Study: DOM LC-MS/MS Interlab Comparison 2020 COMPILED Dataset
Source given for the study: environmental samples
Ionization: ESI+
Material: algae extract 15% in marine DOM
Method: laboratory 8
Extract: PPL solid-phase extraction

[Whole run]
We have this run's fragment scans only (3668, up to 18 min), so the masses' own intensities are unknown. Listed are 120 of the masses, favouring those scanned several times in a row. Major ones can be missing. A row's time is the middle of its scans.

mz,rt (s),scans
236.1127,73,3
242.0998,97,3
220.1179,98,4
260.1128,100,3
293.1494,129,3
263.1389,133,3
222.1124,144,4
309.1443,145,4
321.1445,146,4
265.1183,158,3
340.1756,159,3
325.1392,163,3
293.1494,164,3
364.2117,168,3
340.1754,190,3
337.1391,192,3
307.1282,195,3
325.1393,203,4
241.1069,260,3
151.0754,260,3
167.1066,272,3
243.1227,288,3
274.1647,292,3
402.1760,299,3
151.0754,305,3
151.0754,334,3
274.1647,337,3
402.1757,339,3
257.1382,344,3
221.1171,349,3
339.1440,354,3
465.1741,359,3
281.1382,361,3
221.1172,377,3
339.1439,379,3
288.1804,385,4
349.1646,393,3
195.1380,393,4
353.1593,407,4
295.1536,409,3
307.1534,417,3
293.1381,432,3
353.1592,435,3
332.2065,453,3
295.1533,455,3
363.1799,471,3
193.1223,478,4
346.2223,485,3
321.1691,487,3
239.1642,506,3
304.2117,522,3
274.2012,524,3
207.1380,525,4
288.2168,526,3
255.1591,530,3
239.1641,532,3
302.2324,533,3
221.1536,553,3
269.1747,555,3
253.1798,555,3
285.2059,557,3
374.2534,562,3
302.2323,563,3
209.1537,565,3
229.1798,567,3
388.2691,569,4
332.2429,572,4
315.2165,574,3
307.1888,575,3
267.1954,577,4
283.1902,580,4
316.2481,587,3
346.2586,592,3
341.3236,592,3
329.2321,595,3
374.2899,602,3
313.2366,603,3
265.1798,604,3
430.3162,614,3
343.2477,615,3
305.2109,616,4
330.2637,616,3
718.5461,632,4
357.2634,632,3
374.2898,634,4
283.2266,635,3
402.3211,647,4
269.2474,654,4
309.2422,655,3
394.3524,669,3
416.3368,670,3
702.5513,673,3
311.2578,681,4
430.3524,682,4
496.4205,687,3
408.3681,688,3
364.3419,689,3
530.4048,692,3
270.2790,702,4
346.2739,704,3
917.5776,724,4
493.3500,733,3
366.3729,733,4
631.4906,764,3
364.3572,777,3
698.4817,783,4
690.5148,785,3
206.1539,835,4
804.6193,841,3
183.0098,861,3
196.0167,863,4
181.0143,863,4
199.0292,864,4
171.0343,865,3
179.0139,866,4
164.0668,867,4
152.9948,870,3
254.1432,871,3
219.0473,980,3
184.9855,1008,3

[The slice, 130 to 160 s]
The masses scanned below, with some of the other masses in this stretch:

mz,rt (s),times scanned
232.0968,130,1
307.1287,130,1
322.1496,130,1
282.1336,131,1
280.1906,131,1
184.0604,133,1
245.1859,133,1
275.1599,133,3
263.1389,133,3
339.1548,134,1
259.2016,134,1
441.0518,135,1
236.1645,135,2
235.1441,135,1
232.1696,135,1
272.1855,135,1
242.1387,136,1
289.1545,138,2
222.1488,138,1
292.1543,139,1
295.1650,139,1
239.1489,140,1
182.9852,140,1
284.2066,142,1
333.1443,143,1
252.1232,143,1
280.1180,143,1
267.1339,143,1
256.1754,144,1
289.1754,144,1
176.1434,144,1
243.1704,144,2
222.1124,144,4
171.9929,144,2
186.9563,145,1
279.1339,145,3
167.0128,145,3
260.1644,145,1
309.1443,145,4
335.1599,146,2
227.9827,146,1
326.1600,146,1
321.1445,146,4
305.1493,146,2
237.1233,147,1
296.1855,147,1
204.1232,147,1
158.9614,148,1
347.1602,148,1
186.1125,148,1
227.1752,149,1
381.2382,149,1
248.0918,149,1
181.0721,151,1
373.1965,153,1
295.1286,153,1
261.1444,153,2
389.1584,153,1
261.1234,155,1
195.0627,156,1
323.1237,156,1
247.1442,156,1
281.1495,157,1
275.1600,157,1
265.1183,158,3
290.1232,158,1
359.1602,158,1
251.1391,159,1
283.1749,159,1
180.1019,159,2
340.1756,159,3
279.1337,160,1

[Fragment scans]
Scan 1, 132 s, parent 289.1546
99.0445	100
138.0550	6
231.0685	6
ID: Ion formula probably C16H21N2O3+. Estimated probability 0.89.
Annotated peaks:
99.0445 C5H7O2+
138.0550 C7H8NO2+

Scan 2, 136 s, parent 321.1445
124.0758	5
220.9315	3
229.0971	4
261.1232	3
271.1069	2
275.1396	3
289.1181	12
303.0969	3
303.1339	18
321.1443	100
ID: Ion formula probably C16H21N2O5+. Estimated probability 0.84.
Annotated peaks:
124.0758 C7H10NO+
229.0971 C13H13N2O2+ (C3H8O3 lost)
261.1232 C14H17N2O3+ (C2H4O2 lost)
275.1396 C15H19N2O3+ (CH2O2 lost)
289.1181 C15H17N2O4+ (CH4O lost)
303.1339 C16H19N2O4+ (H2O lost)
321.1443 precursor

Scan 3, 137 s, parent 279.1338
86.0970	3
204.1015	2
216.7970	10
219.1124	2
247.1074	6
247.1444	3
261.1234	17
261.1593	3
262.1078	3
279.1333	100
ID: Ion C14H19N2O4+, likely [M+H]+ of C14H18N2O4; structure open. Estimated probability 0.78.
Annotated peaks:
86.0970 C5H12N+
204.1015 C12H14NO2+ (C2H5NO2 lost)
219.1124 C12H15N2O2+ (C2H4O2 lost)
247.1074 C13H15N2O3+ (CH4O lost)
261.1234 C14H17N2O3+ (H2O lost)
262.1078 C14H16NO4+ (NH3 lost)
279.1333 precursor

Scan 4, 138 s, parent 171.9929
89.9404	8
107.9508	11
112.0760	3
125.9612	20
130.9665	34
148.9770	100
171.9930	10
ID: Reads as inorganic or metal-containing ion. Estimated probability 0.80.

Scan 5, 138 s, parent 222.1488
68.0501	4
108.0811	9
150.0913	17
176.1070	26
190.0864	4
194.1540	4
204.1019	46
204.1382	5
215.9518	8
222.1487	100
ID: The ion is C13H20NO2+. Estimated probability 0.99.
Annotated peaks:
68.0501 C4H6N+
108.0811 C7H10N+
150.0913 C9H12NO+ (C4H8O lost)
176.1070 C11H14NO+ (C2H6O lost)
194.1540 C12H20NO+ (CO lost)
204.1382 C13H18NO+ (H2O lost)
222.1487 precursor

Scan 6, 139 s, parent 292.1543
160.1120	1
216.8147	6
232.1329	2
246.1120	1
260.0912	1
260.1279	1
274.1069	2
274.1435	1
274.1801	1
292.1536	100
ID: Ion formula probably C16H22NO4+.

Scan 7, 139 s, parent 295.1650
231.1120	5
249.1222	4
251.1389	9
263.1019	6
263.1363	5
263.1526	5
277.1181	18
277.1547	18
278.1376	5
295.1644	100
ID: Ion C15H23N2O4+, likely [M+H]+ of C15H22N2O4; structure open.

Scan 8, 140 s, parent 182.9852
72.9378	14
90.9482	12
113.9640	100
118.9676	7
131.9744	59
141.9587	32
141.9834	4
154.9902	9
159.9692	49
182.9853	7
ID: Reads as inorganic or metal-containing ion. Estimated probability 0.80.

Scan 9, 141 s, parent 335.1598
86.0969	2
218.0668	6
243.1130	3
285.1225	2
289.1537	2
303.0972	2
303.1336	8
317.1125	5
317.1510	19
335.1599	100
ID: The ion is C17H23N2O5+. Estimated probability 0.96.
Annotated peaks:
86.0969 C5H12N+
243.1130 C14H15N2O2+ (C3H8O3 lost)
317.1510 C17H21N2O4+ (H2O lost)
335.1599 precursor

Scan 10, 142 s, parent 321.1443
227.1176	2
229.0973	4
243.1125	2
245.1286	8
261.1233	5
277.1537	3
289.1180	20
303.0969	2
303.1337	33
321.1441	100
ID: The ion is C16H21N2O5+. Estimated probability 1.00.
Annotated peaks:
227.1176 C14H15N2O+ (C2H6O4 lost)
229.0973 C13H13N2O2+ (C3H8O3 lost)
243.1125 C14H15N2O2+ (C2H6O3 lost)
245.1286 C14H17N2O2+ (C2H4O3 lost)
261.1233 C14H17N2O3+ (C2H4O2 lost)
289.1180 C15H17N2O4+ (CH4O lost)
303.1337 C16H19N2O4+ (H2O lost)
321.1441 precursor

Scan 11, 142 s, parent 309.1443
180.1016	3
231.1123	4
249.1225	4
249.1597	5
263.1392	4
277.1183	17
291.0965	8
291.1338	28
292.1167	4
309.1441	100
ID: The ion is C15H21N2O5+. Estimated probability 0.99.
Annotated peaks:
180.1016 C10H14NO2+
231.1123 C13H15N2O2+ (C2H6O3 lost)
263.1392 C14H19N2O3+ (CH2O2 lost)
277.1183 C14H17N2O4+ (CH4O lost)
291.1338 C15H19N2O4+ (H2O lost)
309.1441 precursor

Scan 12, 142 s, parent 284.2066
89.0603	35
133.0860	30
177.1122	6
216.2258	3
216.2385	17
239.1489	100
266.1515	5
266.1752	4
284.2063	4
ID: Tentatively 3,6,9,12,15-Pentaoxaheptadecan-1-ol, CCOCCOCCOCCOCCOCCO (C12H26O6, [M+NH4]+). Estimated probability 0.52. Class: Organooxygen compounds.
Annotated peaks:
89.0603 C4H9O2+
133.0860 C6H13O3+
239.1489 C10H23O6+ (C2H7N lost)
284.2063 precursor
Possible structures for C12H26O6 [M+NH4]+ (probability):
3,6,9,12,15-Pentaoxaheptadecan-1-ol, CCOCCOCCOCCOCCOCCO, p=52%
none of these, p=48%

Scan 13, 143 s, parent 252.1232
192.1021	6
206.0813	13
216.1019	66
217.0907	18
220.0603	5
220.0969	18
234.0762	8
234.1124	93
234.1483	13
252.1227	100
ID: Ion C13H18NO4+, likely [M+H]+ of C13H17NO4; structure open. Estimated probability 0.88.
Annotated peaks:
192.1021 C11H14NO2+ (C2H4O2 lost)
206.0813 C11H12NO3+ (C2H6O lost)
216.1019 C13H14NO2+ (2 H2O lost)
220.0969 C12H14NO3+ (CH4O lost)
234.1124 C13H16NO3+ (H2O lost)
252.1227 precursor

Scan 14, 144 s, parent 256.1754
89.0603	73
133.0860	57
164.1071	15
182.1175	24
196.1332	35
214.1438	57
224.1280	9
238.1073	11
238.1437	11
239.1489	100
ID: Mass differences fit NH3 to 239.1489.

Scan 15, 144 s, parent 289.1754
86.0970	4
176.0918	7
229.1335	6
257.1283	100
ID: The ion is C13H25N2O5+. A better scan would help confirm this.

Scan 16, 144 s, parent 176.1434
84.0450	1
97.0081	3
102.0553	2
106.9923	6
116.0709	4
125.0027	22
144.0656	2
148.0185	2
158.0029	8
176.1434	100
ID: No confident match or formula.

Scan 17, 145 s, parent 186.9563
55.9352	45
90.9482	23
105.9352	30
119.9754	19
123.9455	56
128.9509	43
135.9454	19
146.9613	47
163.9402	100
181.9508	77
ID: Reads as inorganic or metal-containing ion. Estimated probability 0.80.

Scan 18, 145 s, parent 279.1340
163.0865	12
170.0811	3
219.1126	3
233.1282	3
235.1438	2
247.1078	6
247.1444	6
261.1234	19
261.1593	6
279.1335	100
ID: Ion C14H19N2O4+, likely [M+H]+ of C14H18N2O4; structure open. Estimated probability 0.77.
Annotated peaks:
163.0865 C9H11N2O+
170.0811 C8H12NO3+
219.1126 C12H15N2O2+ (C2H4O2 lost)
233.1282 C13H17N2O2+ (CH2O2 lost)
235.1438 C13H19N2O2+ (CO2 lost)
247.1078 C13H15N2O3+ (CH4O lost)
261.1234 C14H17N2O3+ (H2O lost)
279.1335 precursor

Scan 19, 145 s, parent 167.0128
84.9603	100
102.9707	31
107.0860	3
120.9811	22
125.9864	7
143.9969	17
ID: Reads as inorganic or metal-containing ion. Estimated probability 0.80.

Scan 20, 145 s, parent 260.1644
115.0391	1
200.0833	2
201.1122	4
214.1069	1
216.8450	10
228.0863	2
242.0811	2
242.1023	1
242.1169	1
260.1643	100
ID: Ion formula probably C16H22NO2+.

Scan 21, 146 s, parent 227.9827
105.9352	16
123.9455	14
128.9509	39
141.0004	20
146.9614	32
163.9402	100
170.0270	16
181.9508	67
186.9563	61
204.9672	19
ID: Reads as inorganic or metal-containing ion. Estimated probability 0.80.

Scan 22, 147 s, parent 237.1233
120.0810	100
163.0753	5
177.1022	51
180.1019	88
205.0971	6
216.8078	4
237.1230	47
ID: Tentatively methyl (2S)-2-[(2-aminoacetyl)amino]-3-phenylpropanoate, COC(=O)C(Cc1ccccc1)NC(=O)CN or a related isomer (C12H16N2O3, [M+H]+). Estimated probability 0.52. Class: Carboxylic acids and derivatives.
Annotated peaks:
120.0810 C8H10N+
163.0753 C10H11O2+ (C2H6N2O lost)
177.1022 C10H13N2O+ (C2H4O2 lost)
180.1019 C10H14NO2+ (C2H3NO lost)
205.0971 C11H13N2O2+ (CH4O lost)
237.1230 precursor
Possible structures for C12H16N2O3 [M+H]+ (probability):
methyl (2S)-2-[(2-aminoacetyl)amino]-3-phenylpropanoate, COC(=O)C(Cc1ccccc1)NC(=O)CN, p=44%
none of these, p=56%

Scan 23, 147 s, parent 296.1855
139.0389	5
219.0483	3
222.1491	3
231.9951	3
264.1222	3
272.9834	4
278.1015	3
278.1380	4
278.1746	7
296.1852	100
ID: Ion formula probably C16H26NO4+.

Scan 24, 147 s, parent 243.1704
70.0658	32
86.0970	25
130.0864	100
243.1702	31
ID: Ion C12H23N2O3+, likely [M+H]+ of C12H22N2O3; structure open. Estimated probability 0.98. Class: Carboxylic acids and derivatives.
Annotated peaks:
70.0658 C4H8N+
86.0970 C5H12N+
130.0864 C6H12NO2+
243.1702 precursor

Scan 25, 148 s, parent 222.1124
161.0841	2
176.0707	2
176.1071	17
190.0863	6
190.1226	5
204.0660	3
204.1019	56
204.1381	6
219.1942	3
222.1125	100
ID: Ion C12H16NO3+, likely [M+H]+ of C12H15NO3; structure open. Estimated probability 0.90.
Annotated peaks:
176.0707 C10H10NO2+ (C2H6O lost)
176.1071 C11H14NO+ (CH2O2 lost)
190.0863 C11H12NO2+ (CH4O lost)
204.1019 C12H14NO2+ (H2O lost)
222.1125 precursor

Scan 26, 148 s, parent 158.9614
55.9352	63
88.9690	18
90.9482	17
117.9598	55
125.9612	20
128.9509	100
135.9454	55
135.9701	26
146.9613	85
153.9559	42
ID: Reads as salt cluster ion. Estimated probability 0.80.

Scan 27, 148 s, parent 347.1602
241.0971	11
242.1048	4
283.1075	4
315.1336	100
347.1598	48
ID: Tentatively COc1cc(-c2nc3c(n2O)C(=O)CC(C)(C)C3)cc(OC)c1OC or a related isomer (C18H22N2O5, [M+H]+). Estimated probability 0.52.
Annotated peaks:
241.0971 C14H13N2O2+
315.1336 C17H19N2O4+ (CH4O lost)
347.1598 precursor

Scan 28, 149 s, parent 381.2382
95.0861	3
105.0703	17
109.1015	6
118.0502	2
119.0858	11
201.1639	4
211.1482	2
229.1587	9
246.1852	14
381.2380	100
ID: Ion formula probably C20H33N2O5+. Another ion of the same compound would help confirm this. Estimated probability 0.61.
Annotated peaks:
95.0861 C7H11+
105.0703 C8H9+
109.1015 C8H13+
118.0502 C4H8NO3+
119.0858 C9H11+
201.1639 C15H21+
229.1587 C16H21O+
246.1852 C16H24NO+
381.2380 precursor

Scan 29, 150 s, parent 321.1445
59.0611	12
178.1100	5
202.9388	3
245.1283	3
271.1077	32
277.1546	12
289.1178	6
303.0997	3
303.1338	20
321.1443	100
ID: Ion C16H21N2O5+, likely [M+H]+ of C16H20N2O5; structure open. Estimated probability 0.78.
Annotated peaks:
59.0611 C2H7N2+
178.1100 C10H14N2O+•
245.1283 C14H17N2O2+ (C2H4O3 lost)
271.1077 C15H15N2O3+
277.1546 C15H21N2O3+ (CO2 lost)
303.1338 C16H19N2O4+ (H2O lost)
321.1443 precursor

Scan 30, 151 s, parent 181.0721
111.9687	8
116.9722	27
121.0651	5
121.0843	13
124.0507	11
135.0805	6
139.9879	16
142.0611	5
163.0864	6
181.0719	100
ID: The ion is C7H9N4O2+. A better scan would help confirm this.

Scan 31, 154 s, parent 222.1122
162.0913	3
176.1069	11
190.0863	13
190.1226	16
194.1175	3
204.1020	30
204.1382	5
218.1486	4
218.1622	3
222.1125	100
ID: Ion C12H16NO3+, likely [M+H]+ of C12H15NO3; structure open. Estimated probability 0.88.
Annotated peaks:
162.0913 C10H12NO+ (C2H4O2 lost)
176.1069 C11H14NO+ (CH2O2 lost)
190.0863 C11H12NO2+ (CH4O lost)
194.1175 C11H16NO2+ (CO lost)
204.1020 C12H14NO2+ (H2O lost)
222.1125 precursor

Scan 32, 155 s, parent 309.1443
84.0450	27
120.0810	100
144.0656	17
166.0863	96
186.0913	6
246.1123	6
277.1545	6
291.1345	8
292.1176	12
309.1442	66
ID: Ion C15H21N2O5+, likely [M+H]+ of C15H20N2O5; structure open. Estimated probability 0.99. Class: Carboxylic acids and derivatives.
Annotated peaks:
84.0450 C4H6NO+
120.0810 C8H10N+
144.0656 C6H10NO3+
166.0863 C9H12NO2+
186.0913 C12H12NO+
246.1123 C14H16NO3+ (CH5NO2 lost)
291.1345 C15H19N2O4+ (H2O lost)
309.1442 precursor
Possible structures for C15H20N2O5 [M+H]+ (probability):
COC(=O)C(N)CCC(=O)NC(Cc1ccccc1)C(=O)O (in silico), p=16%
none of these, p=84%

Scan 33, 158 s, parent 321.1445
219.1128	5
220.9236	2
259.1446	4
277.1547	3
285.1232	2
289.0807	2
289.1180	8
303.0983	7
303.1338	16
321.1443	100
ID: The ion is C16H21N2O5+. Estimated probability 0.99.
Annotated peaks:
219.1128 C12H15N2O2+
259.1446 C15H19N2O2+ (CH2O3 lost)
277.1547 C15H21N2O3+ (CO2 lost)
285.1232 C16H17N2O3+ (2 H2O lost)
289.1180 C15H17N2O4+ (CH4O lost)
303.1338 C16H19N2O4+ (H2O lost)
321.1443 precursor

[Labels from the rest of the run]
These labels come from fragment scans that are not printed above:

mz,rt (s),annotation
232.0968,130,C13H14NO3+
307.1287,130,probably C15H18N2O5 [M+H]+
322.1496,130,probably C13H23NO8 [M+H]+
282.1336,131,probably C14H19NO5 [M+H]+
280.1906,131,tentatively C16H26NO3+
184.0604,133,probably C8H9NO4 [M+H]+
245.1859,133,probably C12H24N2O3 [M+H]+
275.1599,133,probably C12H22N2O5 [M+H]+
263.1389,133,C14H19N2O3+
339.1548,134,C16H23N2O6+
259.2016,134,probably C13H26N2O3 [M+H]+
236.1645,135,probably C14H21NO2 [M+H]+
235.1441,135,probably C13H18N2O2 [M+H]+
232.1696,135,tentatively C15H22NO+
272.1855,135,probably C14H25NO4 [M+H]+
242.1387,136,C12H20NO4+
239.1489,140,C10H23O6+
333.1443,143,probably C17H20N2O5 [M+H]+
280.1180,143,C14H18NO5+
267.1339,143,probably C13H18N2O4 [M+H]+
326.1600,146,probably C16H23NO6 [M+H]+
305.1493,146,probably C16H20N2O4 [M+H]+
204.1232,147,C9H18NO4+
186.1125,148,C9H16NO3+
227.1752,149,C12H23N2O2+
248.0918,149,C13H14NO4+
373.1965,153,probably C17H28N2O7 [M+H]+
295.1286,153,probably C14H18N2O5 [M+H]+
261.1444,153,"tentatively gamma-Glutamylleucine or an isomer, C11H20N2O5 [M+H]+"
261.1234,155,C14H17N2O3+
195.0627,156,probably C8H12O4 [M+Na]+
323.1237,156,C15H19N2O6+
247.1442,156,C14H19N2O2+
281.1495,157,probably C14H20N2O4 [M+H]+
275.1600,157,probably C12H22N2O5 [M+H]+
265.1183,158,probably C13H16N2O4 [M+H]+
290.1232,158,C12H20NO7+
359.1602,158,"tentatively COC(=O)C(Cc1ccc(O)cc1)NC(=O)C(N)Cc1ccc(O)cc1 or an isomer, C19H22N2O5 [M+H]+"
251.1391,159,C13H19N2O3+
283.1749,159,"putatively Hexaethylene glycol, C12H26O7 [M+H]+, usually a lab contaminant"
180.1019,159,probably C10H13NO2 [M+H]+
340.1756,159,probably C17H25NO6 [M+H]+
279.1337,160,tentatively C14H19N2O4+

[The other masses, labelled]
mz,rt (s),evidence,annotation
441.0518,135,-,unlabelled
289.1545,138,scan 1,tentatively C16H21N2O3+
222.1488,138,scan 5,C13H20NO2+
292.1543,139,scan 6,tentatively C16H22NO4+
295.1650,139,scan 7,probably C15H22N2O4 [M+H]+
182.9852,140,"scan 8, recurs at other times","probably an inorganic or metal-containing ion (perhaps background, or a peak's tail)"
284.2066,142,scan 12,"tentatively 3,6,9,12,15-Pentaoxaheptadecan-1-ol, C12H26O6 [M+NH4]+, usually a lab contaminant"
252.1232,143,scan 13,probably C13H17NO4 [M+H]+
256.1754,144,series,"probably a PEG-type polymer or detergent, in a series 44.026 Da apart in neutral mass"
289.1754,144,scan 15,probably C13H25N2O5+
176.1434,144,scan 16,unlabelled
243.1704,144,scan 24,probably C12H22N2O3 [M+H]+
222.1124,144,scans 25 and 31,probably C12H15NO3 [M+H]+
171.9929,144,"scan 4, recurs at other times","probably an inorganic or metal-containing ion (perhaps background, or a peak's tail)"
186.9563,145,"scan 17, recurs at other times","probably an inorganic or metal-containing ion (perhaps background, or a peak's tail)"
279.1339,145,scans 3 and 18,probably C14H18N2O4 [M+H]+
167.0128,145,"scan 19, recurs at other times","probably an inorganic or metal-containing ion (perhaps background, or a peak's tail)"
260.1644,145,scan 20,tentatively C16H22NO2+
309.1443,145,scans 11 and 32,probably C15H20N2O5 [M+H]+
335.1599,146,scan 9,C17H23N2O5+
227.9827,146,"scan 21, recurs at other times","probably an inorganic or metal-containing ion (perhaps background, or a peak's tail)"
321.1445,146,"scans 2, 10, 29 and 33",probably C16H20N2O5 [M+H]+
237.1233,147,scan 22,"tentatively methyl (2S)-2-[(2-aminoacetyl)amino]-3-phenylpropanoate or an isomer, C12H16N2O3 [M+H]+"
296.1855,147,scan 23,tentatively C16H26NO4+
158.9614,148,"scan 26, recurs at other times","probably a salt cluster ion (perhaps background, or a peak's tail)"
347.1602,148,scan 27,"tentatively COc1cc(-c2nc3c(n2O)C(=O)CC(C)(C)C3)cc(OC)c1OC or an isomer, C18H22N2O5 [M+H]+"
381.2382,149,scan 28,tentatively C20H33N2O5+
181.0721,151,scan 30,probably C7H9N4O2+
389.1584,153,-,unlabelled